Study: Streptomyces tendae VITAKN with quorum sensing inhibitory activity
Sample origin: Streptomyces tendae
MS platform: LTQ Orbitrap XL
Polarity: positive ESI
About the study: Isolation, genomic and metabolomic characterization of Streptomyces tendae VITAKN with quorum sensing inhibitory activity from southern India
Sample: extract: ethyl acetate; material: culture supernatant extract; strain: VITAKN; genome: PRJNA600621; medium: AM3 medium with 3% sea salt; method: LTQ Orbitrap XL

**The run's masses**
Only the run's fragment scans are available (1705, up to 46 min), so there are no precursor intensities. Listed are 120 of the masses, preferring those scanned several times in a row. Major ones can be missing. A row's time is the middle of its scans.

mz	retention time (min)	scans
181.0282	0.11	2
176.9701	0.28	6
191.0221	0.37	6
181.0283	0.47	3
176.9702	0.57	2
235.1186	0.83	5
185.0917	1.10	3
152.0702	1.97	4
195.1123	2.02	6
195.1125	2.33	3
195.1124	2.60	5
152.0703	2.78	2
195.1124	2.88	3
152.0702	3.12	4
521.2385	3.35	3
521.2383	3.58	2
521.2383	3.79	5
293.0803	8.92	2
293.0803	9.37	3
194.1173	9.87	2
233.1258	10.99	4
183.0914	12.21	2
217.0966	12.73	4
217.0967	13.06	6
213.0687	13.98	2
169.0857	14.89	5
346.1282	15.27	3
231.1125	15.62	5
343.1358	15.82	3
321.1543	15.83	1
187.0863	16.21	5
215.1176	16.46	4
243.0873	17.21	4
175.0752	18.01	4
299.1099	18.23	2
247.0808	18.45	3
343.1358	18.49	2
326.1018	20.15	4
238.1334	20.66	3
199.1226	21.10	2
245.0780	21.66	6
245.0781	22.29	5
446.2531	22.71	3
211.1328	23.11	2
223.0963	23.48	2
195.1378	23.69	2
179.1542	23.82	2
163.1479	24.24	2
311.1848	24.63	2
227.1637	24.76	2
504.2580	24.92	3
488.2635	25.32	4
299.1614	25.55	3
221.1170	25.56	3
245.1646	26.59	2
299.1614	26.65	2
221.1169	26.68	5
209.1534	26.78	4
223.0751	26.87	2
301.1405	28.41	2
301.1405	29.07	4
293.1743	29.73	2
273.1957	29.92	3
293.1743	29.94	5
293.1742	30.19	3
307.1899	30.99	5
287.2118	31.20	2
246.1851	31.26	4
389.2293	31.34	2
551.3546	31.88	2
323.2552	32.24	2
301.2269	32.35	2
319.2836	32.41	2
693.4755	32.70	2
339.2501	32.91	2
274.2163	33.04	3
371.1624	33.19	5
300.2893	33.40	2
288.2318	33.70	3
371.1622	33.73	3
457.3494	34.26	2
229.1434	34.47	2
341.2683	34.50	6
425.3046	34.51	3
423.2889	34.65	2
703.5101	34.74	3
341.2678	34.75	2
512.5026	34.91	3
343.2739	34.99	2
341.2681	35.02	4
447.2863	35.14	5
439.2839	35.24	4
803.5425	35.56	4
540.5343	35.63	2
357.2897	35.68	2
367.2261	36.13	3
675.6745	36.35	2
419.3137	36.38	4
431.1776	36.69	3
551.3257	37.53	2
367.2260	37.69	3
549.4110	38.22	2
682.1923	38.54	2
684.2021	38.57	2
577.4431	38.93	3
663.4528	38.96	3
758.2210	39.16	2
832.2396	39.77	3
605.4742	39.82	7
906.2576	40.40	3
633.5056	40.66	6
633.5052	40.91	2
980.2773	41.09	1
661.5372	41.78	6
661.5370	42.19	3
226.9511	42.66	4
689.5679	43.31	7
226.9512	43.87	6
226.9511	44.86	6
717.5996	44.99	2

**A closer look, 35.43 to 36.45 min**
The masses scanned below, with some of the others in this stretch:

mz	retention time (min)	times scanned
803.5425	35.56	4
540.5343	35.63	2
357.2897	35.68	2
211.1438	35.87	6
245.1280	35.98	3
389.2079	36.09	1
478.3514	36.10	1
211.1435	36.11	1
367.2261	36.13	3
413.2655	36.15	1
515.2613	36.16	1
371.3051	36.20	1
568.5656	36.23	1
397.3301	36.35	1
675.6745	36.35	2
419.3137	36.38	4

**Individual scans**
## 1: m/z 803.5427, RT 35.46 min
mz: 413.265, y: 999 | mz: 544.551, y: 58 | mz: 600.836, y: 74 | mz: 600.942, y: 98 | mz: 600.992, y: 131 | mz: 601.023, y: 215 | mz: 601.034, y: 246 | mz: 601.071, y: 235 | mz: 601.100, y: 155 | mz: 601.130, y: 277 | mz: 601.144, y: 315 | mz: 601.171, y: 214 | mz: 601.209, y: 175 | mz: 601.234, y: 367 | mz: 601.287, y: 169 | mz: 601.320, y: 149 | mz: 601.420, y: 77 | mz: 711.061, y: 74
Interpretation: Tentative composition C48H76NaO8+. Some main peaks are unassigned, so the spectrum may be mixed.

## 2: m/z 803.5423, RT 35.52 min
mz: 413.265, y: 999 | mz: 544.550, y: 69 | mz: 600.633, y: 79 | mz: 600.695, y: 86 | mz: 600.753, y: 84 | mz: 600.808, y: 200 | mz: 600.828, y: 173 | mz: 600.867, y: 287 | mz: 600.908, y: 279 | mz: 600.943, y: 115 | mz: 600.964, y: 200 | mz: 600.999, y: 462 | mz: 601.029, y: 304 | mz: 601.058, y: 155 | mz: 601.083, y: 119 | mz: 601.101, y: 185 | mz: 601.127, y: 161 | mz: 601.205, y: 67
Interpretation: Tentative composition C48H76NaO8+. Some main peaks are unassigned, so the spectrum may be mixed.

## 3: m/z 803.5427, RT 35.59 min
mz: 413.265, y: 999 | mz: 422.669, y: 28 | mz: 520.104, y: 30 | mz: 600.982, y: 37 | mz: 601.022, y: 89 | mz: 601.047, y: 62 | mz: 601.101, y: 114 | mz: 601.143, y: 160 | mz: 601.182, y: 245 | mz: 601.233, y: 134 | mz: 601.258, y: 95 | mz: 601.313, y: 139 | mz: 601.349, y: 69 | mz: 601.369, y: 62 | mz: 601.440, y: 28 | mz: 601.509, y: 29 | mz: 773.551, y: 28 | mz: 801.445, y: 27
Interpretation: Tentative composition C48H76NaO8+. Estimated probability 0.60.
Annotated peaks: 413.265: C24H38NaO4+; 601.349: C36H50NaO6+; 601.369: C33H54NaO8+

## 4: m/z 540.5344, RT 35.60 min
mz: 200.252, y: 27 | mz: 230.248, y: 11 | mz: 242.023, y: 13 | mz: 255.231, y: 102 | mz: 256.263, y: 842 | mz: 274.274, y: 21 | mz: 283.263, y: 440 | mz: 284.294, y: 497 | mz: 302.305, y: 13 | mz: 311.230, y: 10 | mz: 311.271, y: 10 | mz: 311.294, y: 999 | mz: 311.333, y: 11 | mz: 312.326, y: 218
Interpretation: Ion formula C34H70NO3+; adduct and structure open. Estimated probability 0.99.
Annotated peaks: 255.231: C16H31O2+; 256.263: C16H34NO+; 283.263: C18H35O2+; 284.294: C18H38NO+; 311.294: C20H39O2+; 312.326: C20H42NO+

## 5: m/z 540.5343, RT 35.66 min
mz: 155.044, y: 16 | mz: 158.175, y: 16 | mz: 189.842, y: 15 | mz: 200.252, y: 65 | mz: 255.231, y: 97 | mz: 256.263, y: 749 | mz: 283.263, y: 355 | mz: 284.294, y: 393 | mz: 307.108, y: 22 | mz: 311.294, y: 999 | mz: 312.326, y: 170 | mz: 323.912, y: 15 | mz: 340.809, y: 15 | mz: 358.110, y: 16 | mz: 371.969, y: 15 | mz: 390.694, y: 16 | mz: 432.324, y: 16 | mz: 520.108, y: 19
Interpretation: Ion formula C34H70NO3+; adduct and structure open. Estimated probability 0.99.
Annotated peaks: 255.231: C16H31O2+; 256.263: C16H34NO+; 283.263: C18H35O2+; 284.294: C18H38NO+; 311.294: C20H39O2+; 312.326: C20H42NO+

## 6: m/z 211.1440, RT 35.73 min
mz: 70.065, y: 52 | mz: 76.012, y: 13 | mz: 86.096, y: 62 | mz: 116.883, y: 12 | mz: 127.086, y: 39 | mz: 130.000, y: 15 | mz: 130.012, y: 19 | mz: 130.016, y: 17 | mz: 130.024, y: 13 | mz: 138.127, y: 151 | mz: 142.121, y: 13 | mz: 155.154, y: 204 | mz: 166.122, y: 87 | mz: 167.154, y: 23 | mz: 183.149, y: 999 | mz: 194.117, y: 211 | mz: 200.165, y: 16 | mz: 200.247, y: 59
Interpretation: Ion C11H19N2O2+, likely [M+H]+ of C11H18N2O2; structure open. Estimated probability 0.86.
Annotated peaks: 70.065: C4H8N+; 86.096: C5H12N+; 138.127: C9H16N+ (loss of C2H3NO2); 155.154: C9H19N2+ (loss of C2O2); 166.122: C10H16NO+ (loss of CH3NO); 183.149: C10H19N2O+ (loss of CO); 194.117: C11H16NO2+ (loss of NH3)

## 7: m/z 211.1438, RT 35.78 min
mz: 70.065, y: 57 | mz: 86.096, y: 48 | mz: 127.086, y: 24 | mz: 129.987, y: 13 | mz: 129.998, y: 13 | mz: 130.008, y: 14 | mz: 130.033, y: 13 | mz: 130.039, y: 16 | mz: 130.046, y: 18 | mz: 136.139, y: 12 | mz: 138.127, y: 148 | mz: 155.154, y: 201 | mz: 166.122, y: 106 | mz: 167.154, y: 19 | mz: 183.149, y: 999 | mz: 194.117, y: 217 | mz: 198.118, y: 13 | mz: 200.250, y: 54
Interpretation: Ion C11H19N2O2+, likely [M+H]+ of C11H18N2O2; structure open. Estimated probability 0.86. Class: Carboxylic acids and derivatives.
Annotated peaks: 70.065: C4H8N+; 86.096: C5H12N+; 138.127: C9H16N+ (loss of C2H3NO2); 155.154: C9H19N2+ (loss of C2O2); 166.122: C10H16NO+ (loss of CH3NO); 183.149: C10H19N2O+ (loss of CO); 194.117: C11H16NO2+ (loss of NH3)

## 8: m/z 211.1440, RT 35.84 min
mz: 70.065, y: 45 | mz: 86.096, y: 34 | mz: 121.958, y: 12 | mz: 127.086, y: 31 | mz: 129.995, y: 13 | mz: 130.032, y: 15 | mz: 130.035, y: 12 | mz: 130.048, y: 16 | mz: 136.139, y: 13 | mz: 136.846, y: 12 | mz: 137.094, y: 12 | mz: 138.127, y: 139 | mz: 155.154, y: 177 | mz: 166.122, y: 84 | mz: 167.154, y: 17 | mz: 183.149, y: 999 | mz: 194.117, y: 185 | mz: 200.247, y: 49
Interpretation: Ion C11H19N2O2+, likely [M+H]+ of C11H18N2O2; structure open. Estimated probability 0.86. Class: Carboxylic acids and derivatives.
Annotated peaks: 70.065: C4H8N+; 138.127: C9H16N+ (loss of C2H3NO2); 155.154: C9H19N2+ (loss of C2O2); 166.122: C10H16NO+ (loss of CH3NO); 183.149: C10H19N2O+ (loss of CO); 194.117: C11H16NO2+ (loss of NH3)

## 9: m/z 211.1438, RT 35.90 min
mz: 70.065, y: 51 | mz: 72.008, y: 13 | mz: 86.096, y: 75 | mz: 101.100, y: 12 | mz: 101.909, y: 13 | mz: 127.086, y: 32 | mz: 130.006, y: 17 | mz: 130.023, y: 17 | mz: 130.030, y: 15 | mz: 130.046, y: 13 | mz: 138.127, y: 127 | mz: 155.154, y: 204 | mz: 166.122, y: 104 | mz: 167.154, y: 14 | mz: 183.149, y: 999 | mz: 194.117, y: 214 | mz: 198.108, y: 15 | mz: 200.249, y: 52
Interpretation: Ion C11H19N2O2+, likely [M+H]+ of C11H18N2O2; structure open. Estimated probability 0.86. Class: Carboxylic acids and derivatives.
Annotated peaks: 70.065: C4H8N+; 86.096: C5H12N+; 138.127: C9H16N+ (loss of C2H3NO2); 155.154: C9H19N2+ (loss of C2O2); 166.122: C10H16NO+ (loss of CH3NO); 183.149: C10H19N2O+ (loss of CO); 194.117: C11H16NO2+ (loss of NH3)

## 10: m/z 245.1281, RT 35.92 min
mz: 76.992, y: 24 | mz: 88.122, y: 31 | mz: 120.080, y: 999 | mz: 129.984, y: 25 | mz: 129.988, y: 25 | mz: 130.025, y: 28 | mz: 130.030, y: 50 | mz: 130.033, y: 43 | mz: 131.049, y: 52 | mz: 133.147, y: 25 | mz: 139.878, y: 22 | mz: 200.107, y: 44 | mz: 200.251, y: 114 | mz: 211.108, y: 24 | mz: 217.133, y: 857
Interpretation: [M+H]+ of C14H16N2O2; a weak lead is cyclo(L-Phe-D-Pro), O=C1NC(Cc2ccccc2)C(=O)N2CCCC12 or something close to it. Estimated probability 0.64. Class: Carboxylic acids and derivatives.
Ranked candidates for C14H16N2O2 [M+H]+: cyclo(L-Phe-D-Pro), O=C1NC(Cc2ccccc2)C(=O)N2CCCC12 (47%); none of these (53%)
Annotated peaks: 120.080: C8H10N+; 131.049: C9H7O+; 200.107: C13H14NO+ (loss of CH3NO); 217.133: C13H17N2O+ (loss of CO)

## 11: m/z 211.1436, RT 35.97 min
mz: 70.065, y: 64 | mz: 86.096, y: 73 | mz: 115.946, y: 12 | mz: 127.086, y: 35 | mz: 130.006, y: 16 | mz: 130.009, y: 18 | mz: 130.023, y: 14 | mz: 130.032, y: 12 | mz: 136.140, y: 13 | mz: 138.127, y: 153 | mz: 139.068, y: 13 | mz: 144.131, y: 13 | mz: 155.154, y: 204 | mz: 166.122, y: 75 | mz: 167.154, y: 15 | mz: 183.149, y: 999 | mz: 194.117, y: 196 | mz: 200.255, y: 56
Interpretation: Ion C11H19N2O2+, likely [M+H]+ of C11H18N2O2; structure open. Estimated probability 0.86. Class: Carboxylic acids and derivatives.
Annotated peaks: 70.065: C4H8N+; 86.096: C5H12N+; 138.127: C9H16N+ (loss of C2H3NO2); 155.154: C9H19N2+ (loss of C2O2); 166.122: C10H16NO+ (loss of CH3NO); 183.149: C10H19N2O+ (loss of CO); 194.117: C11H16NO2+ (loss of NH3)

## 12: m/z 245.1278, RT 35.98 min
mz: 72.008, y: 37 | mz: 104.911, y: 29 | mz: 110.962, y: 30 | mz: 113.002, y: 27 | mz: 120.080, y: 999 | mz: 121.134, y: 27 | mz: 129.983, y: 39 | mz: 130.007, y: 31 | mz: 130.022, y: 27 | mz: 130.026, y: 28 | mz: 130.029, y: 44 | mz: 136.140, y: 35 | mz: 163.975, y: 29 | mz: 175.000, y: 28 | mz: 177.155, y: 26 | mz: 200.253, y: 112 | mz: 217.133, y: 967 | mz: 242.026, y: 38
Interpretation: Ion formula C14H17N2O2+; adduct and structure open. Estimated probability 0.94.
Ranked candidates for C14H16N2O2 [M+H]+: cyclo(L-Phe-D-Pro), O=C1NC(Cc2ccccc2)C(=O)N2CCCC12 (28%); none of these (72%)
Annotated peaks: 120.080: C8H10N+; 217.133: C13H17N2O+ (loss of CO)

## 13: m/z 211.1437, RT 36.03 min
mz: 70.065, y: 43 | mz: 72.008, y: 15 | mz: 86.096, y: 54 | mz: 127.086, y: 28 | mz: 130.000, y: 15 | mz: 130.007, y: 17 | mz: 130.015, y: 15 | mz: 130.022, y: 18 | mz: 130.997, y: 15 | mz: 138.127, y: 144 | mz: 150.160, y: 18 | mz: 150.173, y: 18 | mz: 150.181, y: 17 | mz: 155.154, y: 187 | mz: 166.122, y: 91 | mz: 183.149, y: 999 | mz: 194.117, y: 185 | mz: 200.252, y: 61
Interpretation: Ion C11H19N2O2+, likely [M+H]+ of C11H18N2O2; structure open. Estimated probability 0.85.
Annotated peaks: 70.065: C4H8N+; 86.096: C5H12N+; 138.127: C9H16N+ (loss of C2H3NO2); 155.154: C9H19N2+ (loss of C2O2); 166.122: C10H16NO+ (loss of CH3NO); 183.149: C10H19N2O+ (loss of CO); 194.117: C11H16NO2+ (loss of NH3)

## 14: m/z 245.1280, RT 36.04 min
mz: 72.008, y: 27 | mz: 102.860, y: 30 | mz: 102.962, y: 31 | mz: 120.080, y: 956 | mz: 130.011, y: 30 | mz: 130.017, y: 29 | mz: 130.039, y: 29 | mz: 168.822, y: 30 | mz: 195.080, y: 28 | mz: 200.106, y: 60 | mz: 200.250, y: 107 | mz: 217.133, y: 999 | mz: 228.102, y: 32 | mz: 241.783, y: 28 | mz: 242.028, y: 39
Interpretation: [M+H]+ of C14H16N2O2; a weak lead is cyclo(L-Phe-D-Pro), O=C1NC(Cc2ccccc2)C(=O)N2CCCC12 or something close to it. Estimated probability 0.64. Class: Carboxylic acids and derivatives.
Ranked candidates for C14H16N2O2 [M+H]+: cyclo(L-Phe-D-Pro), O=C1NC(Cc2ccccc2)C(=O)N2CCCC12 (47%); none of these (53%)
Annotated peaks: 120.080: C8H10N+; 200.106: C13H14NO+ (loss of CH3NO); 217.133: C13H17N2O+ (loss of CO)

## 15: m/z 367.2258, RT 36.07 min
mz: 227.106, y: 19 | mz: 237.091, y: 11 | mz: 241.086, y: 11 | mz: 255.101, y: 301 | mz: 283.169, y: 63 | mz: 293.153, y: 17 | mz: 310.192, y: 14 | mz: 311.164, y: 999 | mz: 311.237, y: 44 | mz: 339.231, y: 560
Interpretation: Ion formula C24H31O3+; adduct and structure open. Estimated probability 0.99.
Annotated peaks: 255.101: C16H15O3+; 283.169: C19H23O2+ (loss of C5H8O); 311.164: C20H23O3+ (loss of C4H8); 311.237: C22H31O+ (loss of C2O2); 339.231: C23H31O2+ (loss of CO)

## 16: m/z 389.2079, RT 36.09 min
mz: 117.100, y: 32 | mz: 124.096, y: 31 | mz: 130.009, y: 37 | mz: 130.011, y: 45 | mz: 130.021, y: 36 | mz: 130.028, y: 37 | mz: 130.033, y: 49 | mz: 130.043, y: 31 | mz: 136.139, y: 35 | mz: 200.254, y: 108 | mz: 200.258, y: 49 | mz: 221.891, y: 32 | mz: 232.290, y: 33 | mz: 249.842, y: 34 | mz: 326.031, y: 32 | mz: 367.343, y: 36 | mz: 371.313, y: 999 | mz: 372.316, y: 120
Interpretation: Ion formula C24H30NaO3+; adduct and structure open. This ion alone may not settle the call. Some main peaks are unassigned, so the spectrum may be mixed.

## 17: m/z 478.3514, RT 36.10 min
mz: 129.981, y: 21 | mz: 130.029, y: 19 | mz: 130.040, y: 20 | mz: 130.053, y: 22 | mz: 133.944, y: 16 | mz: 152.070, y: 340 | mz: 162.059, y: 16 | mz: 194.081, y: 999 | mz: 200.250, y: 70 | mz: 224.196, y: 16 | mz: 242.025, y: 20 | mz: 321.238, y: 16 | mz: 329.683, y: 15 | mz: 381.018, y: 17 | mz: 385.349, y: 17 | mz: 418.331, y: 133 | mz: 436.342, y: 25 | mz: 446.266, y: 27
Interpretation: Tentative composition C28H48NO5+. Estimated probability 0.56.
Annotated peaks: 152.070: C8H10NO2+; 194.081: C10H12NO3+; 418.331: C26H44NO3+ (loss of C2H4O2)

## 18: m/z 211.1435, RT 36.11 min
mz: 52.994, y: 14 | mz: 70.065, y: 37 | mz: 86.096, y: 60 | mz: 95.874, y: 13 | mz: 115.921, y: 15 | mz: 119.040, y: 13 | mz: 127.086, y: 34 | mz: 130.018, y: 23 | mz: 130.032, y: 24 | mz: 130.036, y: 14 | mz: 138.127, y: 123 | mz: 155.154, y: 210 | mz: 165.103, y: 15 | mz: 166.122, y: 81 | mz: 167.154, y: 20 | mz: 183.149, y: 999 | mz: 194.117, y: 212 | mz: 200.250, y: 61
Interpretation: Ion C11H19N2O2+, likely [M+H]+ of C11H18N2O2; structure open. Estimated probability 0.86. Class: Carboxylic acids and derivatives.
Annotated peaks: 86.096: C5H12N+; 138.127: C9H16N+ (loss of C2H3NO2); 155.154: C9H19N2+ (loss of C2O2); 166.122: C10H16NO+ (loss of CH3NO); 183.149: C10H19N2O+ (loss of CO); 194.117: C11H16NO2+ (loss of NH3)

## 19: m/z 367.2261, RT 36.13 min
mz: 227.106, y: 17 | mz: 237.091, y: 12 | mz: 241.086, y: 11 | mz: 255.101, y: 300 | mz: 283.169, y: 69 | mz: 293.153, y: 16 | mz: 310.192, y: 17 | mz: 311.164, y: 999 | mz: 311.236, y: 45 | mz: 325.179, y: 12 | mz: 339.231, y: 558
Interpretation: Ion formula C24H31O3+; adduct and structure open. Estimated probability 0.99.
Annotated peaks: 255.101: C16H15O3+; 283.169: C19H23O2+ (loss of C5H8O); 311.164: C20H23O3+ (loss of C4H8); 311.236: C22H31O+ (loss of C2O2); 339.231: C23H31O2+ (loss of CO)

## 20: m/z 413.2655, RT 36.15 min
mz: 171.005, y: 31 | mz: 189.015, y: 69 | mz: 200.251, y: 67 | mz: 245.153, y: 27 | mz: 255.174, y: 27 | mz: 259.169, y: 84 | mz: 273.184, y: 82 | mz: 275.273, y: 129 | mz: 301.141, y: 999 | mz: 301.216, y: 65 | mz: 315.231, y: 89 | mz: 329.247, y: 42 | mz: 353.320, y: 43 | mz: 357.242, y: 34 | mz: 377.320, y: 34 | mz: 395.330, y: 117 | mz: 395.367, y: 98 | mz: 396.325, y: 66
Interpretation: [M+Na]+ of C24H38O4; a weak lead is Diisooctyl phthalate, CC(C)CCCCCOC(=O)c1ccccc1C(=O)OCCCCCC(C)C or something close to it. Estimated probability 0.55. Class: Benzene and substituted derivatives.
Ranked candidates for C24H38O4 [M+Na]+: Diisooctyl phthalate, CC(C)CCCCCOC(=O)c1ccccc1C(=O)OCCCCCC(C)C (34%); Dioctyl Phthalate, CCCCCCCCOC(=O)c1ccccc1C(=O)OCCCCCCCC (15%); CCCCCCC(C)OC(=O)c1ccccc1C(=O)OC(C)CCCCCC (5%); none of these (46%)
Annotated peaks: 189.015: C8H6NaO4+; 259.169: C17H23O2+; 273.184: C18H25O2+; 275.273: C20H35+; 301.141: C16H22NaO4+; 301.216: C20H29O2+; 315.231: C21H31O2+ (loss of C3H7NaO2); 329.247: C22H33O2+ (loss of C2H5NaO2)

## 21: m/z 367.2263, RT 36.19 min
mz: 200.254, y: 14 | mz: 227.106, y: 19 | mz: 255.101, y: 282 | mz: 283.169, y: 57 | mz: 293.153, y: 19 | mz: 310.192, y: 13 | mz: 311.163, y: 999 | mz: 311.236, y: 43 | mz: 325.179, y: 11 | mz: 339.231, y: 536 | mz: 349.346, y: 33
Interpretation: Ion formula C24H31O3+; adduct and structure open. Estimated probability 0.99.
Annotated peaks: 255.101: C16H15O3+; 283.169: C19H23O2+ (loss of C5H8O); 311.163: C20H23O3+ (loss of C4H8); 311.236: C22H31O+ (loss of C2O2); 339.231: C23H31O2+ (loss of CO)

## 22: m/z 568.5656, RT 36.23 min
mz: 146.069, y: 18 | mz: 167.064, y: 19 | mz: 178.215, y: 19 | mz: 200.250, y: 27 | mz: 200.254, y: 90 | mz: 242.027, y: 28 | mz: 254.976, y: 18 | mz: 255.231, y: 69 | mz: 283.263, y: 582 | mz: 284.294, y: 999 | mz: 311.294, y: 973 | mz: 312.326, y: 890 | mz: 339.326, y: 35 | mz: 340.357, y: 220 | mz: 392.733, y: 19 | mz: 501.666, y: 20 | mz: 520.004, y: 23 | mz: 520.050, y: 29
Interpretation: Ion formula C36H74NO3+; adduct and structure open. Estimated probability 0.99.
Annotated peaks: 255.231: C16H31O2+; 283.263: C18H35O2+; 284.294: C18H38NO+; 311.294: C20H39O2+; 312.326: C20H42NO+; 340.357: C22H46NO+

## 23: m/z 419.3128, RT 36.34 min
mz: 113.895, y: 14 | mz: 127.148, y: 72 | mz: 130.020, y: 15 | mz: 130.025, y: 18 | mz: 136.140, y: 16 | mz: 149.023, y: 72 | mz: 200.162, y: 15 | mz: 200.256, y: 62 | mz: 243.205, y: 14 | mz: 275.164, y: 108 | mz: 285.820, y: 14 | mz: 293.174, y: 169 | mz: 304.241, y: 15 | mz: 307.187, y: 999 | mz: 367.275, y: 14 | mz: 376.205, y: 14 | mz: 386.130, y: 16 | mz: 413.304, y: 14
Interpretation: Tentative composition C24H44NaO4+. Estimated probability 0.69.
Annotated peaks: 127.148: C9H19+; 307.187: C16H28NaO4+

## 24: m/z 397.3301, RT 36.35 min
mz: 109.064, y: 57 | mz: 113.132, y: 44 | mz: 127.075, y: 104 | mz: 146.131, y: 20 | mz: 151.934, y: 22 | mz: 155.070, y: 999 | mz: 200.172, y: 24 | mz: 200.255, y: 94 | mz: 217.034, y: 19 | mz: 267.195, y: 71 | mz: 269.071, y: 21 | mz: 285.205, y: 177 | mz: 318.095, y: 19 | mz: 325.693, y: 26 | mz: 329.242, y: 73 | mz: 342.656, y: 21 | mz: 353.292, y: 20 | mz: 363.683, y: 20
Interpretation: Ion C24H45O4+, likely [M+H]+ of C24H44O4; structure open. Estimated probability 0.82.
Ranked candidates for C24H44O4 [M+H]+: bis(2-ethylhexyl) cyclohexane-1,2-dicarboxylate, CCCCC(CC)COC(=O)C1CCCCC1C(=O)OCC(CC)CCCC (5%); bis(2-ethylhexyl) cyclohexane-1,4-dicarboxylate, CCCCC(CC)COC(=O)C1CCC(C(=O)OCC(CC)CCCC)CC1 (5%); bis(2-ethylhexyl) 2-methyl-5-methylidenehexanedioate, C=C(CCC(C)C(=O)OCC(CC)CCCC)C(=O)OCC(CC)CCCC (4%); none of these (86%)
Annotated peaks: 109.064: C7H9O+; 113.132: C8H17+; 127.075: C7H11O2+; 155.070: C8H11O3+; 267.195: C16H27O3+; 285.205: C16H29O4+

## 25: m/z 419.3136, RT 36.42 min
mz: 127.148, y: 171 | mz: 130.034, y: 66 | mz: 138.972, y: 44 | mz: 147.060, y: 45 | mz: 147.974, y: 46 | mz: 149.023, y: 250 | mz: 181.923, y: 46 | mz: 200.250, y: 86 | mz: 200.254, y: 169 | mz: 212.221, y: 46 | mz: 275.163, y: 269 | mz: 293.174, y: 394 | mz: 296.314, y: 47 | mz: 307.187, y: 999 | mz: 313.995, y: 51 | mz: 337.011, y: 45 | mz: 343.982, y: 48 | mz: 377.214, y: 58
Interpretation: Appears at about the same time as scan 24, and together they fit one molecule, C24H44O4, as [M+H]+ there and [M+Na]+ here. So this ion is probably C24H44NaO4+.
Annotated peaks: 127.148: C9H19+; 307.187: C16H28NaO4+

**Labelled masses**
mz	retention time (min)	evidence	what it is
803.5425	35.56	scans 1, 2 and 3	tentatively C48H76NaO8+ (the spectrum may be mixed)
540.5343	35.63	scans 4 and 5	C34H70NO3+
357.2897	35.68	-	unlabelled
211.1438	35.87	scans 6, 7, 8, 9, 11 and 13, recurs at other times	probably C11H18N2O2 [M+H]+ (perhaps background, or a peak's tail)
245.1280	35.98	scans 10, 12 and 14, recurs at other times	tentatively cyclo(L-Phe-D-Pro) or an isomer, C14H16N2O2 [M+H]+ (perhaps background, or a peak's tail)
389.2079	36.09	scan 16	probably C24H30NaO3+ (the spectrum may be mixed)
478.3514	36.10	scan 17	tentatively C28H48NO5+
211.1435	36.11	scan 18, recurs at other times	probably C11H18N2O2 [M+H]+ (perhaps background, or a peak's tail)
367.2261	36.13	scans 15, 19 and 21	C24H31O3+
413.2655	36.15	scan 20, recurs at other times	tentatively Diisooctyl phthalate or an isomer, C24H38O4 [M+Na]+, usually a lab contaminant (perhaps background, or a peak's tail)
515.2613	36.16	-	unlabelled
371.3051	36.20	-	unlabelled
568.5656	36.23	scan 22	C36H74NO3+
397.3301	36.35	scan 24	probably C24H44O4 [M+H]+
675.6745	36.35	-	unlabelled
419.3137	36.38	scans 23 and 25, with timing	probably [M+Na]+ of the molecule that gives 397.3301 (C24H44O4)

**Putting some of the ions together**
- At 36.35 min, 2 masses probably come from one molecule, C24H44O4: 397.3301 [M+H]+ and 419.3137 [M+Na]+.